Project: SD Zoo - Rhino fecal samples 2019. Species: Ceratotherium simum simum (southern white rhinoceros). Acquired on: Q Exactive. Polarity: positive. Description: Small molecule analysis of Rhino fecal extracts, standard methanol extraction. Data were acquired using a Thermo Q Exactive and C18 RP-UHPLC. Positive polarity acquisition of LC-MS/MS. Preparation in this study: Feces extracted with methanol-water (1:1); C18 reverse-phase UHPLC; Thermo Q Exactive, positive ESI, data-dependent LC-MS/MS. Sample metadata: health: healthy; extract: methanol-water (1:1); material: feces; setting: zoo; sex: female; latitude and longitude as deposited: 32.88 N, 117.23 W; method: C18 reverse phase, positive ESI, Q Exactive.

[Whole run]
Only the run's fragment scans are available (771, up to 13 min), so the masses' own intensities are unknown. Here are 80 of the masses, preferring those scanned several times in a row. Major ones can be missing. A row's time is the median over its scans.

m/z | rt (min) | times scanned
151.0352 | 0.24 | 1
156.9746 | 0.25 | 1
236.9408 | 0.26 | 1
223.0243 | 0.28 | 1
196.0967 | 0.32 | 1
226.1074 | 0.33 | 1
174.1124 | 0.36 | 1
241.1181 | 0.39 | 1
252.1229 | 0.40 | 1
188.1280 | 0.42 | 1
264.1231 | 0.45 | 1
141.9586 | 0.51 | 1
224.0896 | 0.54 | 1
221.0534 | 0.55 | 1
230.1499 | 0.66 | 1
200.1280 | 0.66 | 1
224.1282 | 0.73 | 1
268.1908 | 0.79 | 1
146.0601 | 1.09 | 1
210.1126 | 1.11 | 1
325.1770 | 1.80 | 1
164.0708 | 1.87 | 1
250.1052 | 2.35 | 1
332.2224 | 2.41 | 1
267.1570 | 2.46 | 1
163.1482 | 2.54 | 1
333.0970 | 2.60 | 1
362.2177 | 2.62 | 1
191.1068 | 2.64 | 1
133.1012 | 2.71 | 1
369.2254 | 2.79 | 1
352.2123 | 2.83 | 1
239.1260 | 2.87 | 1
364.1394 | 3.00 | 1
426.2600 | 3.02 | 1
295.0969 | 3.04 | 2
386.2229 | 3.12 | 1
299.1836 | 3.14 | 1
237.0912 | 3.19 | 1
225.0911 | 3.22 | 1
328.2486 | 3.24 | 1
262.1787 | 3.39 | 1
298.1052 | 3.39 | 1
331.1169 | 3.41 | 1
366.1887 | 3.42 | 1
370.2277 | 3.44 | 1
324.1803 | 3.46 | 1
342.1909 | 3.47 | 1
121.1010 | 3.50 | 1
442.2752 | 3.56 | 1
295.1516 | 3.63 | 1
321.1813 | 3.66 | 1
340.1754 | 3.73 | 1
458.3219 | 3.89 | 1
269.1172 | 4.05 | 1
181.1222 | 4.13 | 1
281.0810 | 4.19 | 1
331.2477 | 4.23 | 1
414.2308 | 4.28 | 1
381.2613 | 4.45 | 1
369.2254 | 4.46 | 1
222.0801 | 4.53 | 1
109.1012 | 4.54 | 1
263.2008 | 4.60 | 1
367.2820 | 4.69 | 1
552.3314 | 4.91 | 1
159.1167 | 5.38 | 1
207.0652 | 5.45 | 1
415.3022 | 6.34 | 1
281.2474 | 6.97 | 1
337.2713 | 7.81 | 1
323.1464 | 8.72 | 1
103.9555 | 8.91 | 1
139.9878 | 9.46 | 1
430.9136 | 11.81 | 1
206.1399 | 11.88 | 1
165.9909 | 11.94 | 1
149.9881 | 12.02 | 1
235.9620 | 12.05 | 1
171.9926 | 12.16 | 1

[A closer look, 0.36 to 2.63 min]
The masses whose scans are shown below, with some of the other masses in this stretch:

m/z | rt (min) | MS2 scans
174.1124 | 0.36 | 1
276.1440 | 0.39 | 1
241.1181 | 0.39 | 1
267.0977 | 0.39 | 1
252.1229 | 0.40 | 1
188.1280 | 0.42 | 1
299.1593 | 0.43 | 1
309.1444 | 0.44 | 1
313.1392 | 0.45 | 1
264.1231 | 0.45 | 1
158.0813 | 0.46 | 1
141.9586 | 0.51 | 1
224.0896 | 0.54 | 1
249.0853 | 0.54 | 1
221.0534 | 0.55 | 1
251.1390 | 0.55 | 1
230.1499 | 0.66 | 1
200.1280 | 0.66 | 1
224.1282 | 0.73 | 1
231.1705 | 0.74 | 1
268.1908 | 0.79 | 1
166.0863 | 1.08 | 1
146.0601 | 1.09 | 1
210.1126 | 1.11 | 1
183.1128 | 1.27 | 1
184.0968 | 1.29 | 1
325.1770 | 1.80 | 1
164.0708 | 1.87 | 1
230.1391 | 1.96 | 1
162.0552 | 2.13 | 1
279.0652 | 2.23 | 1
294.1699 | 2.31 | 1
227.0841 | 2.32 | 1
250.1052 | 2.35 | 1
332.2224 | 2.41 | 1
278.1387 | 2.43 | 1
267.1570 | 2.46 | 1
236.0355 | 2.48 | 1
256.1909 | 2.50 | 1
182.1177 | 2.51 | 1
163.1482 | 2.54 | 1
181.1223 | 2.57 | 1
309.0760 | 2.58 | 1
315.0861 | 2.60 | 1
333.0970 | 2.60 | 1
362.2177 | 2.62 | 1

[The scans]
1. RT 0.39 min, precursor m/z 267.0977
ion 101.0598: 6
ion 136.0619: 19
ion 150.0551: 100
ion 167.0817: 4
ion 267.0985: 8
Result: Level 4: C12H14N2O5 | [M+H]+.
Fragment ions: 101.0598: C5H9O2+ | 150.0551: C8H8NO2+ | 167.0817: C8H11N2O2+ | 267.0985: precursor

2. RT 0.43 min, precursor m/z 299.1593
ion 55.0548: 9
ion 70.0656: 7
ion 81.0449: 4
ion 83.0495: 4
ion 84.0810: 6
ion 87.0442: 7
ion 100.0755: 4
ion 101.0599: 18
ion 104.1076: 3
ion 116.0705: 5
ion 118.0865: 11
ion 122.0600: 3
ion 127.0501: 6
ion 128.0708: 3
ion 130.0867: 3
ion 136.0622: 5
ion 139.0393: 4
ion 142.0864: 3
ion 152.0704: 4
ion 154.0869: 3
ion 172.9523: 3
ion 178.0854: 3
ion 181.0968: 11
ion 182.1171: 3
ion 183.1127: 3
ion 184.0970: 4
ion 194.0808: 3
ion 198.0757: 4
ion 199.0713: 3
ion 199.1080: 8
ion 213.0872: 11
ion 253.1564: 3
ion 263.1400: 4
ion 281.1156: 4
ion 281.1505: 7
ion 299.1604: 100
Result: Tentative composition C14H23N2O5+. Confidence 0.77.
Fragment ions: 55.0548: C4H7+ | 70.0656: C4H8N+ | 81.0449: C4H5N2+ | 83.0495: C5H7O+ | 84.0810: C5H10N+ | 87.0442: C4H7O2+ | 100.0755: C5H10NO+ | 101.0599: C5H9O2+ | 104.1076: C5H14NO+ | 116.0705: C5H10NO2+ | 118.0865: C5H12NO2+ | 122.0600: C7H8NO+ | 127.0501: C5H7N2O2+ | 128.0708: C6H10NO2+ | 130.0867: C6H12NO2+ | 139.0393: C7H7O3+ | 142.0864: C7H12NO2+ | 152.0704: C8H10NO2+ | 154.0869: C8H12NO2+ | 178.0854: C10H12NO2+ | 181.0968: C9H13N2O2+ | 182.1171: C10H16NO2+ | 183.1127: C9H15N2O2+ | 184.0970: C9H14NO3+ | 194.0808: C10H12NO3+ | 198.0757: C9H12NO4+ | 199.0713: C8H11N2O4+ | 199.1080: C9H15N2O3+ | 213.0872: C9H13N2O4+ (C5H10O lost) | 263.1400: C14H19N2O3+ (2 H2O lost) | 281.1505: C14H21N2O4+ (H2O lost) | 299.1604: precursor

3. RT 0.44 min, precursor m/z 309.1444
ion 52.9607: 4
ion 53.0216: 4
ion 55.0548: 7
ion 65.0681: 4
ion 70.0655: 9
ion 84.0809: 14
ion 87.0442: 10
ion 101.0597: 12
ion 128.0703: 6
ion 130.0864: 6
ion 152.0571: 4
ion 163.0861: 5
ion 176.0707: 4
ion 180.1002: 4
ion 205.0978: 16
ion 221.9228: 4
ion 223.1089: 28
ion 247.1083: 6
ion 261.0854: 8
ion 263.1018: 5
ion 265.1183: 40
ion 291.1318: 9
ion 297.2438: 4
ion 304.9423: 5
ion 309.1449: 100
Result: Tentative composition C15H21N2O5+. Confidence 0.52.
Fragment ions: 55.0548: C4H7+ | 70.0655: C4H8N+ | 84.0809: C5H10N+ | 87.0442: C4H7O2+ | 101.0597: C5H9O2+ | 128.0703: C6H10NO2+ | 130.0864: C6H12NO2+ | 163.0861: C9H11N2O+ | 176.0707: C10H10NO2+ | 205.0978: C11H13N2O2+ | 247.1083: C13H15N2O3+ (C2H6O2 lost) | 263.1018: C13H15N2O4+ (C2H6O lost) | 265.1183: C13H17N2O4+ (C2H4O lost) | 309.1449: precursor

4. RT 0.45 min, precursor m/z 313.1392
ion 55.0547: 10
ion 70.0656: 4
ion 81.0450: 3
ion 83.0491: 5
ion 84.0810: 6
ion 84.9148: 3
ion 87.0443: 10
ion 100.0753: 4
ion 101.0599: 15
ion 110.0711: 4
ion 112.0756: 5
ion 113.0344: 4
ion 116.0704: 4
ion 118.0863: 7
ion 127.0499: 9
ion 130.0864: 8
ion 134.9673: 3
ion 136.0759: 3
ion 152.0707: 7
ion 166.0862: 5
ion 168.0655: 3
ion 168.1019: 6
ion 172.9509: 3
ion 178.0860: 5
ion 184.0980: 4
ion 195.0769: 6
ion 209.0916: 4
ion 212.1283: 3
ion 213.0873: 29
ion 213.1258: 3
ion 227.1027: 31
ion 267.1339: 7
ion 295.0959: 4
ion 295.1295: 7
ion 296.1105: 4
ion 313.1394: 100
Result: Tentative composition C14H21N2O6+. A better scan would help confirm this. Confidence 0.78.
Candidates for C14H20N2O6 [M+H]+, with the chance of each: CC(C)(C)OC(=O)N1CCCC1C(=O)ON1C(=O)CCC1=O (0.12) | not listed (0.88)
Fragment ions: 55.0547: C4H7+ | 70.0656: C4H8N+ | 81.0450: C4H5N2+ | 83.0491: C5H7O+ | 84.0810: C5H10N+ | 87.0443: C4H7O2+ | 100.0753: C5H10NO+ | 101.0599: C5H9O2+ | 112.0756: C6H10NO+ | 113.0344: C4H5N2O2+ | 116.0704: C5H10NO2+ | 118.0863: C5H12NO2+ | 127.0499: C5H7N2O2+ | 130.0864: C6H12NO2+ | 136.0759: C8H10NO+ | 152.0707: C8H10NO2+ | 166.0862: C9H12NO2+ | 168.0655: C8H10NO3+ | 168.1019: C9H14NO2+ | 178.0860: C10H12NO2+ | 195.0769: C9H11N2O3+ | 209.0916: C10H13N2O3+ | 212.1283: C11H18NO3+ | 213.0873: C9H13N2O4+ | 227.1027: C10H15N2O4+ (C4H6O2 lost) | 267.1339: C13H19N2O4+ (CH2O2 lost) | 295.1295: C14H19N2O5+ (H2O lost) | 313.1394: precursor

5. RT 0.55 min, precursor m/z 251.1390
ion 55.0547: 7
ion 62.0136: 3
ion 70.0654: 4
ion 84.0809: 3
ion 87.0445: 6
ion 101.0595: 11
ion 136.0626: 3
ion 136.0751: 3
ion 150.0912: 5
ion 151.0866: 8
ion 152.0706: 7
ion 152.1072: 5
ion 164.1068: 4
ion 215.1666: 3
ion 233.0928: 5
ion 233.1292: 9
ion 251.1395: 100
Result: Composition C13H19N2O3+; not identified further. Confidence 0.97.
Candidates for C13H18N2O3 [M+H]+, with the chance of each: Bohemamine D, CC(C)=CC(=O)NC1=CC(=O)C2(O)CCC(C)N12 (0.11) | CC=C(C)C(=O)NC1=CC(=O)C2(O)CCC(C)N12 (in silico) (0.05) | not listed (0.84)
Fragment ions: 55.0547: C4H7+ | 70.0654: C4H8N+ | 84.0809: C5H10N+ | 87.0445: C4H7O2+ | 101.0595: C5H9O2+ | 136.0626: C7H8N2O+• | 136.0751: C8H10NO+ | 150.0912: C9H12NO+ | 151.0866: C8H11N2O+ | 152.0706: C8H10NO2+ (C5H9NO lost) | 152.1072: C9H14NO+ (C4H5NO2 lost) | 164.1068: C10H14NO+ (C3H5NO2 lost) | 233.1292: C13H17N2O2+ (H2O lost) | 251.1395: precursor

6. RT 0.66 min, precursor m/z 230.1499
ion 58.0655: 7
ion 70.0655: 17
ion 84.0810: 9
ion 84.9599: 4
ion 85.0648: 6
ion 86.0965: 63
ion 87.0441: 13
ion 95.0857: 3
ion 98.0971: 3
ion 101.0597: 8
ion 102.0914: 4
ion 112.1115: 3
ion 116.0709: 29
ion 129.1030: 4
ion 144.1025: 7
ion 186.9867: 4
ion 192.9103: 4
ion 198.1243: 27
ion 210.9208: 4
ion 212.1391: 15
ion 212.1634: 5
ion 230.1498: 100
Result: Composition C10H20N3O3+; not identified further. Confidence 0.99. Class: Carboxylic acids and derivatives.
Fragment ions: 58.0655: C3H8N+ | 70.0655: C4H8N+ | 84.0810: C5H10N+ | 85.0648: C5H9O+ | 86.0965: C5H12N+ | 87.0441: C4H7O2+ | 95.0857: C7H11+ | 98.0971: C6H12N+ | 101.0597: C5H9O2+ | 102.0914: C5H12NO+ | 112.1115: C7H14N+ | 116.0709: C5H10NO2+ | 129.1030: C6H13N2O+ | 144.1025: C7H14NO2+ (C3H6N2O lost) | 198.1243: C9H16N3O2+ (CH4O lost) | 212.1391: C10H18N3O2+ (H2O lost) | 230.1498: precursor

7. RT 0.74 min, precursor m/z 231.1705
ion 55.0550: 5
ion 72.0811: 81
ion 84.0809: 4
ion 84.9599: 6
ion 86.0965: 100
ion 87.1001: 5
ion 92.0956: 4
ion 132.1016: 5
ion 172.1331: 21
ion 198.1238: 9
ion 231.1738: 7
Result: [M+H]+ of C11H22N2O3. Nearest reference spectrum ValylIsoleucine, CCC(C)C(NC(=O)C(N)C(C)C)C(=O)O; the fit is partial, so an isomer is as likely. The isomer Leucylvaline (CC(C)CC(N)C(=O)NC(C(=O)O)C(C)C) fits about as well. Class: Organic acids and derivatives / Carboxylic acids and derivatives.
Fragment ions: 55.0550: C4H7+ | 72.0811: C4H10N+ | 84.0809: C5H10N+ | 86.0965: C5H12N+ | 132.1016: C6H14NO2+ (C5H9NO lost)

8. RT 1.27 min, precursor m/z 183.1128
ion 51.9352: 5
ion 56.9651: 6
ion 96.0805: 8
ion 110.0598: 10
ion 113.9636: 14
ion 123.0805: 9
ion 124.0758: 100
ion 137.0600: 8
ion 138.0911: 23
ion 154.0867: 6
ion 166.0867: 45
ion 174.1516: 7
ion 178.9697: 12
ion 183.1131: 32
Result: Composition C9H15N2O2+; not identified further. Confidence 1.00.
Fragment ions: 96.0805: C6H10N+ (C3H5NO2 lost) | 110.0598: C6H8NO+ (C3H7NO lost) | 123.0805: C8H11O+ (CH4N2O lost) | 124.0758: C7H10NO+ (C2H5NO lost) | 137.0600: C8H9O2+ (CH6N2 lost) | 138.0911: C8H12NO+ (CH3NO lost) | 154.0867: C8H12NO2+ (CH3N lost) | 166.0867: C9H12NO2+ (NH3 lost) | 183.1131: precursor

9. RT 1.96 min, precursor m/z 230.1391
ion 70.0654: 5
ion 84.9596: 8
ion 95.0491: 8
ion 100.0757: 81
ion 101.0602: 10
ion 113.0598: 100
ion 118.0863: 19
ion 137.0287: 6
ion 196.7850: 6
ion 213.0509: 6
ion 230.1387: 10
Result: Likely formula C11H19NO4 ([M+H]+, ion C11H20NO4+). Confidence 0.91.
Candidates for C11H19NO4 [M+H]+, with the chance of each: 3-methyl-2-(5-oxohexanoylamino)butanoic acid, CC(=O)CCCC(=O)NC(C(=O)O)C(C)C (0.07) | CC(=CC(=O)NCCCCC(=O)O)CCO (in silico) (0.03) | not listed (0.90)
Fragment ions: 70.0654: C4H8N+ | 95.0491: C6H7O+ | 100.0757: C5H10NO+ | 101.0602: C5H9O2+ | 113.0598: C6H9O2+ | 118.0863: C5H12NO2+ | 230.1387: precursor

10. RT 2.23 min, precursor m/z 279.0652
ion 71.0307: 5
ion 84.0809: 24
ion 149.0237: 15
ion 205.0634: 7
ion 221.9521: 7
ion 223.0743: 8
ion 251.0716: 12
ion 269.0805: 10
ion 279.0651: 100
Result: Precursor loses CO to 251.0716. Small ions: 84.0809 C5H10N+. No formula scored well. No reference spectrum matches.

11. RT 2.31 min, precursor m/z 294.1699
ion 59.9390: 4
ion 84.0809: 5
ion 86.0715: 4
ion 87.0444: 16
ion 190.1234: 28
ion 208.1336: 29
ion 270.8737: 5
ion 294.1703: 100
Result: Composition C16H24NO4+; not identified further. Confidence 0.98.
Fragment ions: 84.0809: C5H10N+ | 87.0444: C4H7O2+ | 190.1234: C12H16NO+ | 208.1336: C12H18NO2+ (C4H6O2 lost) | 294.1703: precursor

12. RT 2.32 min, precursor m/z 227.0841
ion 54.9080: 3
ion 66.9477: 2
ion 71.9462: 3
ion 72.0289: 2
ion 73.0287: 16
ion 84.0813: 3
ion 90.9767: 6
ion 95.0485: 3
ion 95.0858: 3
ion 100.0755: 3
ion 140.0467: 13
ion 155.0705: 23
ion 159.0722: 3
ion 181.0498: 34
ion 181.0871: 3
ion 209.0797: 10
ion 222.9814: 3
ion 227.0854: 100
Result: Small ions: 100.0755 C5H10NO+, 95.0858 C7H11+, 73.0287 C3H5O2+. No formula scored well. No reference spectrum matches.

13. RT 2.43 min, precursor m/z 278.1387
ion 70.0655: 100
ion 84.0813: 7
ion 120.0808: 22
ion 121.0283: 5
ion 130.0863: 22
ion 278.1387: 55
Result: Composition C15H20NO4+; not identified further. Confidence 0.99.
Fragment ions: 70.0655: C4H8N+ | 84.0813: C5H10N+ | 120.0808: C8H10N+ | 121.0283: C7H5O2+ | 130.0863: C6H12NO2+ | 278.1387: precursor

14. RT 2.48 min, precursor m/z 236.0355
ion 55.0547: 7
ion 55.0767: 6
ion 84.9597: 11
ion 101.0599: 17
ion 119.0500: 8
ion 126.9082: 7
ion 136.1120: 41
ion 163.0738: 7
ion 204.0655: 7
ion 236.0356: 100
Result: Composition C9H11NNaO3S+; not identified further. This ion alone may not settle the call.

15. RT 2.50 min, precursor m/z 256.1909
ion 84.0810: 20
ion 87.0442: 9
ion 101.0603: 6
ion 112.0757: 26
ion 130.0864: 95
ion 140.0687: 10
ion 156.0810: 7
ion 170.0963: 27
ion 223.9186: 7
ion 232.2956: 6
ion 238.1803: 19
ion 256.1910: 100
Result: Likely formula C14H25NO3 ([M+H]+, ion C14H26NO3+). Confidence 0.96. Class: Pyrrolidines.
Fragment ions: 84.0810: C5H10N+ | 87.0442: C4H7O2+ | 101.0603: C5H9O2+ | 112.0757: C6H10NO+ | 130.0864: C6H12NO2+ | 238.1803: C14H24NO2+ (H2O lost) | 256.1910: precursor

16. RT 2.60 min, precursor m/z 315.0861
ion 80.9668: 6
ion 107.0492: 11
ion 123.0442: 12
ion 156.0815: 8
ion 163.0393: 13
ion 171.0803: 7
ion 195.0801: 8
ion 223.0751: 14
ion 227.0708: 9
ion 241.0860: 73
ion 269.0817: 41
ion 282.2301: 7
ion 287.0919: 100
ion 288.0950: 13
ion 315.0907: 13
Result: Composition C17H15O6+; not identified further. Confidence 1.00.
Fragment ions: 107.0492: C7H7O+ | 123.0442: C7H7O2+ | 163.0393: C9H7O3+ | 171.0803: C12H11O+ | 195.0801: C14H11O+ | 223.0751: C15H11O2+ (C2H4O4 lost) | 227.0708: C14H11O3+ (C3H4O3 lost) | 241.0860: C15H13O3+ (C2H2O3 lost) | 269.0817: C16H13O4+ (CH2O2 lost) | 287.0919: C16H15O5+ (CO lost)

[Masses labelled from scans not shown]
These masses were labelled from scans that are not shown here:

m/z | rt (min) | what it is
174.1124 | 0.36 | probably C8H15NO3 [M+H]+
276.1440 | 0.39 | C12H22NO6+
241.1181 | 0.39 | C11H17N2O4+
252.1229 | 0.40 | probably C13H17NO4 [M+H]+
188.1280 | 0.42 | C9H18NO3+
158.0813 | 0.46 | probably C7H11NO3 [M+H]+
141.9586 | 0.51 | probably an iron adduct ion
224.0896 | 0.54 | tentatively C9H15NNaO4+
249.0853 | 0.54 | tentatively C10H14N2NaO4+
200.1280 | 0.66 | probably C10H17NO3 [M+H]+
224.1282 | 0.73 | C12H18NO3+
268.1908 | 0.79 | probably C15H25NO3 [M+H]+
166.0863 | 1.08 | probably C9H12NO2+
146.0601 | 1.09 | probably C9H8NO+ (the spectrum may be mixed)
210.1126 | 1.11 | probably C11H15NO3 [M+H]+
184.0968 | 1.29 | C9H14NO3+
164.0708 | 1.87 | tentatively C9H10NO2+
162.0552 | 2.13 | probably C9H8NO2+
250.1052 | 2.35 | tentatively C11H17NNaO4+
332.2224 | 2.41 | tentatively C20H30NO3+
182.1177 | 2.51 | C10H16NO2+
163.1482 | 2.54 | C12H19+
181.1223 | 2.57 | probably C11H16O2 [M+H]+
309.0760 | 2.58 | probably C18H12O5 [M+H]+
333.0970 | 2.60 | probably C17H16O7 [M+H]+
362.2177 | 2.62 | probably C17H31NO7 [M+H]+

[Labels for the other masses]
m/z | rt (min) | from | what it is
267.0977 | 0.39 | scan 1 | probably C12H14N2O5 [M+H]+
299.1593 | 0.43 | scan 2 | tentatively C14H23N2O5+
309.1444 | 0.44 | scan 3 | tentatively C15H21N2O5+
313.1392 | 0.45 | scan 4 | tentatively C14H21N2O6+
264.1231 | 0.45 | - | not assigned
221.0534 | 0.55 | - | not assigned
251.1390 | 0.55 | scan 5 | C13H19N2O3+
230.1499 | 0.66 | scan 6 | C10H20N3O3+
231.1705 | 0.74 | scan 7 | tentatively ValylIsoleucine or an isomer, C11H22N2O3 [M+H]+
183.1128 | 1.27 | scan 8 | C9H15N2O2+
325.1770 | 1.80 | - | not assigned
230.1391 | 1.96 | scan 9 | probably C11H19NO4 [M+H]+
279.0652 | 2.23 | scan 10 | not assigned
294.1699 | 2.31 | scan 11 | C16H24NO4+
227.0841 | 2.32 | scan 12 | not assigned
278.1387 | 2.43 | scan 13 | C15H20NO4+
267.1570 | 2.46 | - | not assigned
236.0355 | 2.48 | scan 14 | probably C9H11NNaO3S+
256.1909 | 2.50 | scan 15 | probably C14H25NO3 [M+H]+
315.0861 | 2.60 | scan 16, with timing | probably [M+H-H2O]+ of the molecule that gives 333.0970 (C17H16O7)

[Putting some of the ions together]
- At 2.60 min, 2 masses probably come from one molecule, C17H16O7: 333.0970 [M+H]+ and 315.0861 [M+H-H2O]+.